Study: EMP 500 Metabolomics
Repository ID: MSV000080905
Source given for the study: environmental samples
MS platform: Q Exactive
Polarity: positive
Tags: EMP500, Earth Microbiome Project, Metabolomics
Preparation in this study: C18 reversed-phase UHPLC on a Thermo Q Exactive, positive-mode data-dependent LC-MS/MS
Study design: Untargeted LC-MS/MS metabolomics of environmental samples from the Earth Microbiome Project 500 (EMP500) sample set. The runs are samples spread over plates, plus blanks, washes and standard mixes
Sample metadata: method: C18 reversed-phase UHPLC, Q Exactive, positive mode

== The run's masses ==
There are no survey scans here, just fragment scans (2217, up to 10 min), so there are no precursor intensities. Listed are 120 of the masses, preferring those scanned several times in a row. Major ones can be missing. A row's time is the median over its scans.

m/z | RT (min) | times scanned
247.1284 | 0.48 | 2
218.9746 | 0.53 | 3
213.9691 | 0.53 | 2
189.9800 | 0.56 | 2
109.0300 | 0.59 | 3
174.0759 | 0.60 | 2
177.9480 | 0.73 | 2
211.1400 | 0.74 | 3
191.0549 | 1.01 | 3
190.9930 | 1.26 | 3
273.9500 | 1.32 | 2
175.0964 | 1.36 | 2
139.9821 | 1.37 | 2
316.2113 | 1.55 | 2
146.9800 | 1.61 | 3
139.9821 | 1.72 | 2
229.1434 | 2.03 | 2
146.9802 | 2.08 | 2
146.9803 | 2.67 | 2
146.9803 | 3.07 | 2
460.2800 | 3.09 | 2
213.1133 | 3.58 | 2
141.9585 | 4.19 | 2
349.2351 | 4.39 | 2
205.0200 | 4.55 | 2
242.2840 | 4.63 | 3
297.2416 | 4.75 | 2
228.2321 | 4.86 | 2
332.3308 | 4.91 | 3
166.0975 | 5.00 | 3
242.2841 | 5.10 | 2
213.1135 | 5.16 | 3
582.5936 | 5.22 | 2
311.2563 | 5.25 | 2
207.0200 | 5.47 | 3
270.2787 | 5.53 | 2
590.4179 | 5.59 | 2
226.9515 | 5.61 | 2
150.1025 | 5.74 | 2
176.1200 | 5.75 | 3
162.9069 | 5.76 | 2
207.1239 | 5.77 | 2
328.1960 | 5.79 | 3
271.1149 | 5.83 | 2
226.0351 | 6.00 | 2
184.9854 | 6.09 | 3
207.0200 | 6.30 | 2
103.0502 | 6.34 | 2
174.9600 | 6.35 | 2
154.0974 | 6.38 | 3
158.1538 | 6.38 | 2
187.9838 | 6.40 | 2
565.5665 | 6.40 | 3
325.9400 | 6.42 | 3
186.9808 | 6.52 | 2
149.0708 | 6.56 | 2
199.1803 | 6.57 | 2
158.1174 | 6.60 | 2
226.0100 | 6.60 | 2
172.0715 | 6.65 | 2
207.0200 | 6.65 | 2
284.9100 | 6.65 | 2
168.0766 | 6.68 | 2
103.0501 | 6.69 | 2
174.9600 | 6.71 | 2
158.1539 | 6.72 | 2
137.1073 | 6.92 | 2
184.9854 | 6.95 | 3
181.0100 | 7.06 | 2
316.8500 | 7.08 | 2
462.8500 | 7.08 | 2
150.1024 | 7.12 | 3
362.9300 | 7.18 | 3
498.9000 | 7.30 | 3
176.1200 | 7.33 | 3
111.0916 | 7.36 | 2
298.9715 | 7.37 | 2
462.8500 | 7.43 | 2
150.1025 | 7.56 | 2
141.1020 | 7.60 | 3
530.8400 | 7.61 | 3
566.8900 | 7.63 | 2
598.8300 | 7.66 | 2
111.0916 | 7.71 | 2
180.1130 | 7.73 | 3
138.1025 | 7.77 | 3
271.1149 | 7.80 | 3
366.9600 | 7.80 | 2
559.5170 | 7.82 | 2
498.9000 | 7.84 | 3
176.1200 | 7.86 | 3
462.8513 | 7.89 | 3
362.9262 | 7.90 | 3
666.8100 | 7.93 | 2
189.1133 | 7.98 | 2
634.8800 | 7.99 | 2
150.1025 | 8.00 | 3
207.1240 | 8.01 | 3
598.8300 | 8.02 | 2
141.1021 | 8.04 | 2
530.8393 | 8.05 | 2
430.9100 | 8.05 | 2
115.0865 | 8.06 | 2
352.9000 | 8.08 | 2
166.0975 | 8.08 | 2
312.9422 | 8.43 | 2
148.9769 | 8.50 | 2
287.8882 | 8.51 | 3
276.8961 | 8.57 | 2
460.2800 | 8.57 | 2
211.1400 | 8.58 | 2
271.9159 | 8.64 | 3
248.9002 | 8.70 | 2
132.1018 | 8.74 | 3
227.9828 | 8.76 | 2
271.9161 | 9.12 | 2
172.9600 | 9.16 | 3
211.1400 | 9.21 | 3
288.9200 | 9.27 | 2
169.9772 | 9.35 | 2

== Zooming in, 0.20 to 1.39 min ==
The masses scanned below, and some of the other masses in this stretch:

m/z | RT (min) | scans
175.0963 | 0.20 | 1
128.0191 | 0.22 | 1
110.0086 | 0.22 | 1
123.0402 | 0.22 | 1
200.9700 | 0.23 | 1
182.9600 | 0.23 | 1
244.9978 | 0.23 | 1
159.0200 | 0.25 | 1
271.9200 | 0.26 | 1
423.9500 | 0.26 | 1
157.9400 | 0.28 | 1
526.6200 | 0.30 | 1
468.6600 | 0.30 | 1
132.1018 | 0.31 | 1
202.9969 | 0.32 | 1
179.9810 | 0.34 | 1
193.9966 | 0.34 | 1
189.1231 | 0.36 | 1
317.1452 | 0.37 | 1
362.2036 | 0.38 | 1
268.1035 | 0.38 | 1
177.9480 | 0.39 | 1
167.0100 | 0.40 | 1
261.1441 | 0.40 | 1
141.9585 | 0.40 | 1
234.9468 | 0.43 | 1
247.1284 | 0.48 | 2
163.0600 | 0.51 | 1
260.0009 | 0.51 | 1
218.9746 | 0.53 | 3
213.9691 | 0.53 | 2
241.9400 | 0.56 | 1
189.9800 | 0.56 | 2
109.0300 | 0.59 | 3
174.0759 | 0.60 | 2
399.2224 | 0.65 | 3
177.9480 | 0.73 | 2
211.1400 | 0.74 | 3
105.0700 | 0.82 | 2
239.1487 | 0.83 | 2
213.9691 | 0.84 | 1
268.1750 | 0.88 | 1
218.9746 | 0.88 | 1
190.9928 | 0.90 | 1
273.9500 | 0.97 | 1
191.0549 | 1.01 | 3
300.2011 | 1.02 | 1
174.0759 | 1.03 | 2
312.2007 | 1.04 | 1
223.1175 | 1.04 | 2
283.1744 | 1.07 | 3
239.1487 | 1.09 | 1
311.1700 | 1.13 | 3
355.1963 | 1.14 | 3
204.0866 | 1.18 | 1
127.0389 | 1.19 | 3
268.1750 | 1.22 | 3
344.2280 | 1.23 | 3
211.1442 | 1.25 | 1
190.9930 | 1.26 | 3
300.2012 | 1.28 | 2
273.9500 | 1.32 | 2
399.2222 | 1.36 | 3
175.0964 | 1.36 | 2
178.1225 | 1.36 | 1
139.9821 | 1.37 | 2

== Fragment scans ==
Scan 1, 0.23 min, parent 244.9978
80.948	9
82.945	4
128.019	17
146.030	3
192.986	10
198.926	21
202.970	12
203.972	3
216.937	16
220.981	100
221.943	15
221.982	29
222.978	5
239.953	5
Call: Likely inorganic or metal-containing ion.

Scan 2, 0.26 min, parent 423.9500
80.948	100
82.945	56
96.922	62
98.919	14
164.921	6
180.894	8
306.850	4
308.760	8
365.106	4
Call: Likely inorganic or metal-containing ion.

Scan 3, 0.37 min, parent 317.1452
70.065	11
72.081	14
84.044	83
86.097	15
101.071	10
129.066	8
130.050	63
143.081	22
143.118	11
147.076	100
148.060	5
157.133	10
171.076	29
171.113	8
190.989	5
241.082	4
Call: [M+H]+ of C12H20N4O6; a weak lead is CC(=O)NC(CCC(N)=O)C(=O)NC(CCC(N)=O)C(=O)O or something close to it.

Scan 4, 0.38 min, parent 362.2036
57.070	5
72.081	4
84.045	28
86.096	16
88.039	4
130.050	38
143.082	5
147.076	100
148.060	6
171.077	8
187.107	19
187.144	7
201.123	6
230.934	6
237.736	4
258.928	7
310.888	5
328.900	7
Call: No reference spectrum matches. No confident formula. Fragments with one fitting formula: 147.076 C5H11N2O3+, 130.050 C5H8NO3+, 86.096 C5H12N+, 84.045 C4H6NO+. Possible markers: 86.096 (leucine or isoleucine immonium), 84.045 (glutamate or glutamine fragment).

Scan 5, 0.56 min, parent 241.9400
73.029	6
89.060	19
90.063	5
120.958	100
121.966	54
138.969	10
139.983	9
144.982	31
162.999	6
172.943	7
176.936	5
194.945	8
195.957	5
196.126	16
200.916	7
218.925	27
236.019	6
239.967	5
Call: Likely inorganic or metal-containing ion.

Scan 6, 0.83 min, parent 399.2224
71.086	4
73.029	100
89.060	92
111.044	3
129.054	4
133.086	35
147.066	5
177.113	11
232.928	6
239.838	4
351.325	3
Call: Ion C17H35O10+, likely [M+H]+ of C17H34O10; structure open.
Structure candidates for C17H34O10 [M+H]+, most likely first:
- O=COCCOCCOCCOCCOCCOCCOCCOCCO (in silico): 17%
- O=C(O)CCOCCOCCOCCOCCOCCOCCOCCO: 15%
- other: 68%

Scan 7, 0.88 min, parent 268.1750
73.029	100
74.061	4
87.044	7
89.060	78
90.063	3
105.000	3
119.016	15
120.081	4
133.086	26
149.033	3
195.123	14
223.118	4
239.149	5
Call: Ion C11H26NO6+, likely [M+NH4]+ of C11H22O6; structure open.
Structure candidates for C11H22O6 [M+NH4]+, most likely first:
- CCOCCOCCOCCOCCOC=O (in silico): 10%
- 3-[2-[2-[2-(2-hydroxyethoxy)ethoxy]ethoxy]ethoxy]propanal, O=CCCOCCOCCOCCOCCO: 9%
- 2-[2-[2-[2-(oxiran-2-ylmethoxy)ethoxy]ethoxy]ethoxy]ethanol, OCCOCCOCCOCCOCC1CO1: 4%
- other: 77%

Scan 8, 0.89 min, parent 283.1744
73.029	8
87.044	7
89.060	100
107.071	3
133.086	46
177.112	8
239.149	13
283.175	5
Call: Putatively Hexaethylene glycol (C12H26O7, [M+H]+): OCCOCCOCCOCCOCCOCCO Regioisomers cannot be ruled out by MS2.

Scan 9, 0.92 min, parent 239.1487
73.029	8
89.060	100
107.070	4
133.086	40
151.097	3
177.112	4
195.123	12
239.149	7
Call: Composition C10H23O6+; not identified further. Likely class: Organooxygen compounds. May be an in-source fragment.

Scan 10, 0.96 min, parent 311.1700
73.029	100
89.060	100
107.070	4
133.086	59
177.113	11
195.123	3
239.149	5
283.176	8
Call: Ion C13H27O8+, likely [M+H]+ of C13H26O8; structure open.
Structure candidates for C13H26O8 [M+H]+, most likely first:
- O=COCCOCCOCCOCCOCCOCCO: 58%
- O=C(O)CCOCCOCCOCCOCCOCCO: 3%
- other: 39%

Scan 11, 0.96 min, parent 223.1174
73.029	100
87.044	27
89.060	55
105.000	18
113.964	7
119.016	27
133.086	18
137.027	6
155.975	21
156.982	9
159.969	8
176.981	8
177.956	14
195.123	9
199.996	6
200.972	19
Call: Ion C9H19O6+, likely [M+H]+ of C9H18O6; structure open.
Structure candidates for C9H18O6 [M+H]+, most likely first:
- 2-[2-[2-(2-hydroxyethoxy)ethoxy]ethoxy]ethyl formate, O=COCCOCCOCCOCCO: 47%
- other: 53%

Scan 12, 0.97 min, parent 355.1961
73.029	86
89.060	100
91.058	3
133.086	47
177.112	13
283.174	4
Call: Ion C15H31O9+, likely [M+H]+ of C15H30O9; structure open.
Structure candidates for C15H30O9 [M+H]+, most likely first:
- O=COCCOCCOCCOCCOCCOCCOCCO (in silico): 22%
- other: 78%

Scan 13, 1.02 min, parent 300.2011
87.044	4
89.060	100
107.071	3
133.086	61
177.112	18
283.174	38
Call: Best structure, with high confidence: Hexaethylene glycol, OCCOCCOCCOCCOCCOCCO (C12H26O7, [M+NH4]+).
Structure candidates for C12H26O7 [M+NH4]+, most likely first:
- Hexaethylene glycol, OCCOCCOCCOCCOCCOCCO: 94%
- other: 6%

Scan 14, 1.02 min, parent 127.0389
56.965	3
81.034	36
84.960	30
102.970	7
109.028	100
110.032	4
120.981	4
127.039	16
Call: Composition C6H7O3+; not identified further.

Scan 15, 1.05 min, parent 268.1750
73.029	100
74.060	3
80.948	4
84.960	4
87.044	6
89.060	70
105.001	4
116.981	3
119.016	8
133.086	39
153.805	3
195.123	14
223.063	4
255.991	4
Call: Ion C11H26NO6+, likely [M+NH4]+ of C11H22O6; structure open.
Structure candidates for C11H22O6 [M+NH4]+, most likely first:
- CCOCCOCCOCCOCCOC=O (in silico): 10%
- 3-[2-[2-[2-(2-hydroxyethoxy)ethoxy]ethoxy]ethoxy]propanal, O=CCCOCCOCCOCCOCCO: 9%
- 2-[2-[2-[2-(oxiran-2-ylmethoxy)ethoxy]ethoxy]ethoxy]ethanol, OCCOCCOCCOCCOCC1CO1: 4%
- other: 77%

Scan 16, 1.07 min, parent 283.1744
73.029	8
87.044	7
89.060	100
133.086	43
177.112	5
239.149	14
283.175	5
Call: [M+H]+ of Hexaethylene glycol (C12H26O7); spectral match. OCCOCCOCCOCCOCCOCCO

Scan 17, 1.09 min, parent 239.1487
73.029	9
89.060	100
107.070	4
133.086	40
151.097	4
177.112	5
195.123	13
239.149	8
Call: Composition C10H23O6+; not identified further. Likely class: Organooxygen compounds. May be an in-source fragment.

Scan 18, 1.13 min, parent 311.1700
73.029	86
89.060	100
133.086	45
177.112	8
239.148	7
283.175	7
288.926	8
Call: Ion C13H27O8+, likely [M+H]+ of C13H26O8; structure open. Likely class: Carboxylic acids and derivatives.
Structure candidates for C13H26O8 [M+H]+, most likely first:
- O=COCCOCCOCCOCCOCCOCCO: 58%
- O=C(O)CCOCCOCCOCCOCCOCCO: 3%
- other: 39%

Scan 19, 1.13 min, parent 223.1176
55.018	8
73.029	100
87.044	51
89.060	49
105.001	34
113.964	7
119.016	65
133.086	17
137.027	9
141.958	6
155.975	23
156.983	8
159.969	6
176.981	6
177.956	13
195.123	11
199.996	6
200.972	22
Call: Ion C9H19O6+, likely [M+H]+ of C9H18O6; structure open.
Structure candidates for C9H18O6 [M+H]+, most likely first:
- 2-[2-[2-(2-hydroxyethoxy)ethoxy]ethoxy]ethyl formate, O=COCCOCCOCCOCCO: 47%
- other: 53%

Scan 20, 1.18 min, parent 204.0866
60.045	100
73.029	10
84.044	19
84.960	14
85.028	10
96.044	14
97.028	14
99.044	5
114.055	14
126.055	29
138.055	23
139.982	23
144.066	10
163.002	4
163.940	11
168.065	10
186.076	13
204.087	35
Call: Composition C8H14NO5+; not identified further.

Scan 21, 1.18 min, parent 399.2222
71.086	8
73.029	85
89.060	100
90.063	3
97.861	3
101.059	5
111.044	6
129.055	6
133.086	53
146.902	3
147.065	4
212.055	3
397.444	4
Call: Ion C17H35O10+, likely [M+H]+ of C17H34O10; structure open.
Structure candidates for C17H34O10 [M+H]+, most likely first:
- O=COCCOCCOCCOCCOCCOCCOCCOCCO (in silico): 17%
- O=C(O)CCOCCOCCOCCOCCOCCOCCOCCO: 15%
- other: 68%

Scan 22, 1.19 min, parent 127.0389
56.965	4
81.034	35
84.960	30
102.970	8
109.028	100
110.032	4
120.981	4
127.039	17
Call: Composition C6H7O3+; not identified further.

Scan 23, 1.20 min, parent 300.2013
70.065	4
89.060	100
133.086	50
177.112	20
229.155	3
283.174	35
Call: Best structure, with high confidence: Hexaethylene glycol, OCCOCCOCCOCCOCCOCCO (C12H26O7, [M+NH4]+). Likely class: Organooxygen compounds.
Structure candidates for C12H26O7 [M+NH4]+, most likely first:
- Hexaethylene glycol, OCCOCCOCCOCCOCCOCCO: 94%
- other: 6%

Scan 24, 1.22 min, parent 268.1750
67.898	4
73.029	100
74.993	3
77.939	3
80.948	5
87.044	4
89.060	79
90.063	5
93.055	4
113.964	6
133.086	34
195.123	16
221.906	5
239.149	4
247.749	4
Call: Ion C11H26NO6+, likely [M+NH4]+ of C11H22O6; structure open.
Structure candidates for C11H22O6 [M+NH4]+, most likely first:
- CCOCCOCCOCCOCCOC=O (in silico): 10%
- 3-[2-[2-[2-(2-hydroxyethoxy)ethoxy]ethoxy]ethoxy]propanal, O=CCCOCCOCCOCCOCCO: 9%
- 2-[2-[2-[2-(oxiran-2-ylmethoxy)ethoxy]ethoxy]ethoxy]ethanol, OCCOCCOCCOCCOCC1CO1: 4%
- other: 77%

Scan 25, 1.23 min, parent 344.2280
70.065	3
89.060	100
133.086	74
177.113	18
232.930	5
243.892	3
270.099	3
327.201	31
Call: Best structure, with high confidence: heptaethylene glycol, OCCOCCOCCOCCOCCOCCOCCO (C14H30O8, [M+NH4]+). Likely class: Organooxygen compounds.
Structure candidates for C14H30O8 [M+NH4]+, most likely first:
- heptaethylene glycol, OCCOCCOCCOCCOCCOCCOCCO: 95%
- other: 5%

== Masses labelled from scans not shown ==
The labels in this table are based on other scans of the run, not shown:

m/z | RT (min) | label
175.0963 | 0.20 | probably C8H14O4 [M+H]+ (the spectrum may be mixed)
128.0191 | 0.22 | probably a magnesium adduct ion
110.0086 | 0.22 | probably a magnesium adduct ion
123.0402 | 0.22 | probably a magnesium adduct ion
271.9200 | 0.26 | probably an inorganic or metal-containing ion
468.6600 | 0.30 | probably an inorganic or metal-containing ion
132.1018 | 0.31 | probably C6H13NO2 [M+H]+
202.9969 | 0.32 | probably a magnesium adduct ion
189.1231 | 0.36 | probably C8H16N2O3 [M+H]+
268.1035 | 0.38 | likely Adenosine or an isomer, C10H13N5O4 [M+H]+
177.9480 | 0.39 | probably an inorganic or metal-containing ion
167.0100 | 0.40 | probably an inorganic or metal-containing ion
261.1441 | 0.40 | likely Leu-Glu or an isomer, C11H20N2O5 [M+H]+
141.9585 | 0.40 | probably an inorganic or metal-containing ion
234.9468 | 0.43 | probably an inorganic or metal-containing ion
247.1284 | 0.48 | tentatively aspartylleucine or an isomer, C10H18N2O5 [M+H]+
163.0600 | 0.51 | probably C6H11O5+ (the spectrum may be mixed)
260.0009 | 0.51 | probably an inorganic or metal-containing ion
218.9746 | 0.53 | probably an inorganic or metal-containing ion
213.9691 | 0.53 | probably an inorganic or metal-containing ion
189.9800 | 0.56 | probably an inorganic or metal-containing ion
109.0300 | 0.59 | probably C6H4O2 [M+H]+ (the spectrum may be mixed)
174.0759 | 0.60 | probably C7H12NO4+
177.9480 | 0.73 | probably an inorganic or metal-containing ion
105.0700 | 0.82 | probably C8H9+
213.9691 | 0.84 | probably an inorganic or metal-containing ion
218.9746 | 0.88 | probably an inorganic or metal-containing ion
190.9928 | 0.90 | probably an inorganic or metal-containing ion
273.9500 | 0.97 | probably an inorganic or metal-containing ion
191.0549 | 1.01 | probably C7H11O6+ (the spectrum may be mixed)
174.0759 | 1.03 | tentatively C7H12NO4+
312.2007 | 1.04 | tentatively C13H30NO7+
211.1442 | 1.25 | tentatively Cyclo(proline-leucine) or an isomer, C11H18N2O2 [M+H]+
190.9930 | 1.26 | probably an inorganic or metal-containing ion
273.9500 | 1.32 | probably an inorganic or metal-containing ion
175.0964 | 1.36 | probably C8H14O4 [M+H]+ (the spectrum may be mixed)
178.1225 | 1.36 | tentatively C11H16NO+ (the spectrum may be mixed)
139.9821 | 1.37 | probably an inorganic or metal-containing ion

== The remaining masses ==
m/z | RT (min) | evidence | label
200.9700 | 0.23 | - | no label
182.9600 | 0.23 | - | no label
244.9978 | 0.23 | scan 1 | probably an inorganic or metal-containing ion
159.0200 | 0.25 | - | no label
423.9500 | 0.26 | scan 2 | probably an inorganic or metal-containing ion
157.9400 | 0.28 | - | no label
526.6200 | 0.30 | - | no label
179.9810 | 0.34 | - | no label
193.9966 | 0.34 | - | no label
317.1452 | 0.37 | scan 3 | tentatively CC(=O)NC(CCC(N)=O)C(=O)NC(CCC(N)=O)C(=O)O or an isomer, C12H20N4O6 [M+H]+
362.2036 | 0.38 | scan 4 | no label
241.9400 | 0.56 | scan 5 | probably an inorganic or metal-containing ion
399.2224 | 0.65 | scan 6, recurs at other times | probably C17H34O10 [M+H]+ (perhaps background, or a peak's tail)
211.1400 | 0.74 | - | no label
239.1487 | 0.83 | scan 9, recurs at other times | C10H23O6+ (perhaps background, or a peak's tail)
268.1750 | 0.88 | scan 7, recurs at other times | probably C11H22O6 [M+NH4]+ (perhaps background, or a peak's tail)
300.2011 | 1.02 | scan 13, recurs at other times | Hexaethylene glycol, C12H26O7 [M+NH4]+, usually a lab contaminant (perhaps background, or a peak's tail)
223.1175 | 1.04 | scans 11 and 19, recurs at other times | probably C9H18O6 [M+H]+ (perhaps background, or a peak's tail)
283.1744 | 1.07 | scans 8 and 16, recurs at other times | putatively Hexaethylene glycol, C12H26O7 [M+H]+, usually a lab contaminant (perhaps background, or a peak's tail)
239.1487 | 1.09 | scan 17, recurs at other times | C10H23O6+ (perhaps background, or a peak's tail)
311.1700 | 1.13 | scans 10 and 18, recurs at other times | probably C13H26O8 [M+H]+ (perhaps background, or a peak's tail)
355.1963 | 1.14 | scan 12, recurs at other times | probably C15H30O9 [M+H]+ (perhaps background, or a peak's tail)
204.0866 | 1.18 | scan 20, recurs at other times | C8H14NO5+ (perhaps background, or a peak's tail)
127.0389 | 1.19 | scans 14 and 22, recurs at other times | C6H7O3+ (perhaps background, or a peak's tail)
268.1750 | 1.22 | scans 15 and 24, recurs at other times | probably C11H22O6 [M+NH4]+ (perhaps background, or a peak's tail)
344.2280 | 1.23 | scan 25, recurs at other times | heptaethylene glycol, C14H30O8 [M+NH4]+, usually a lab contaminant (perhaps background, or a peak's tail)
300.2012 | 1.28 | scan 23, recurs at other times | Hexaethylene glycol, C12H26O7 [M+NH4]+, usually a lab contaminant (perhaps background, or a peak's tail)
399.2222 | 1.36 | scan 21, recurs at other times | probably C17H34O10 [M+H]+ (perhaps background, or a peak's tail)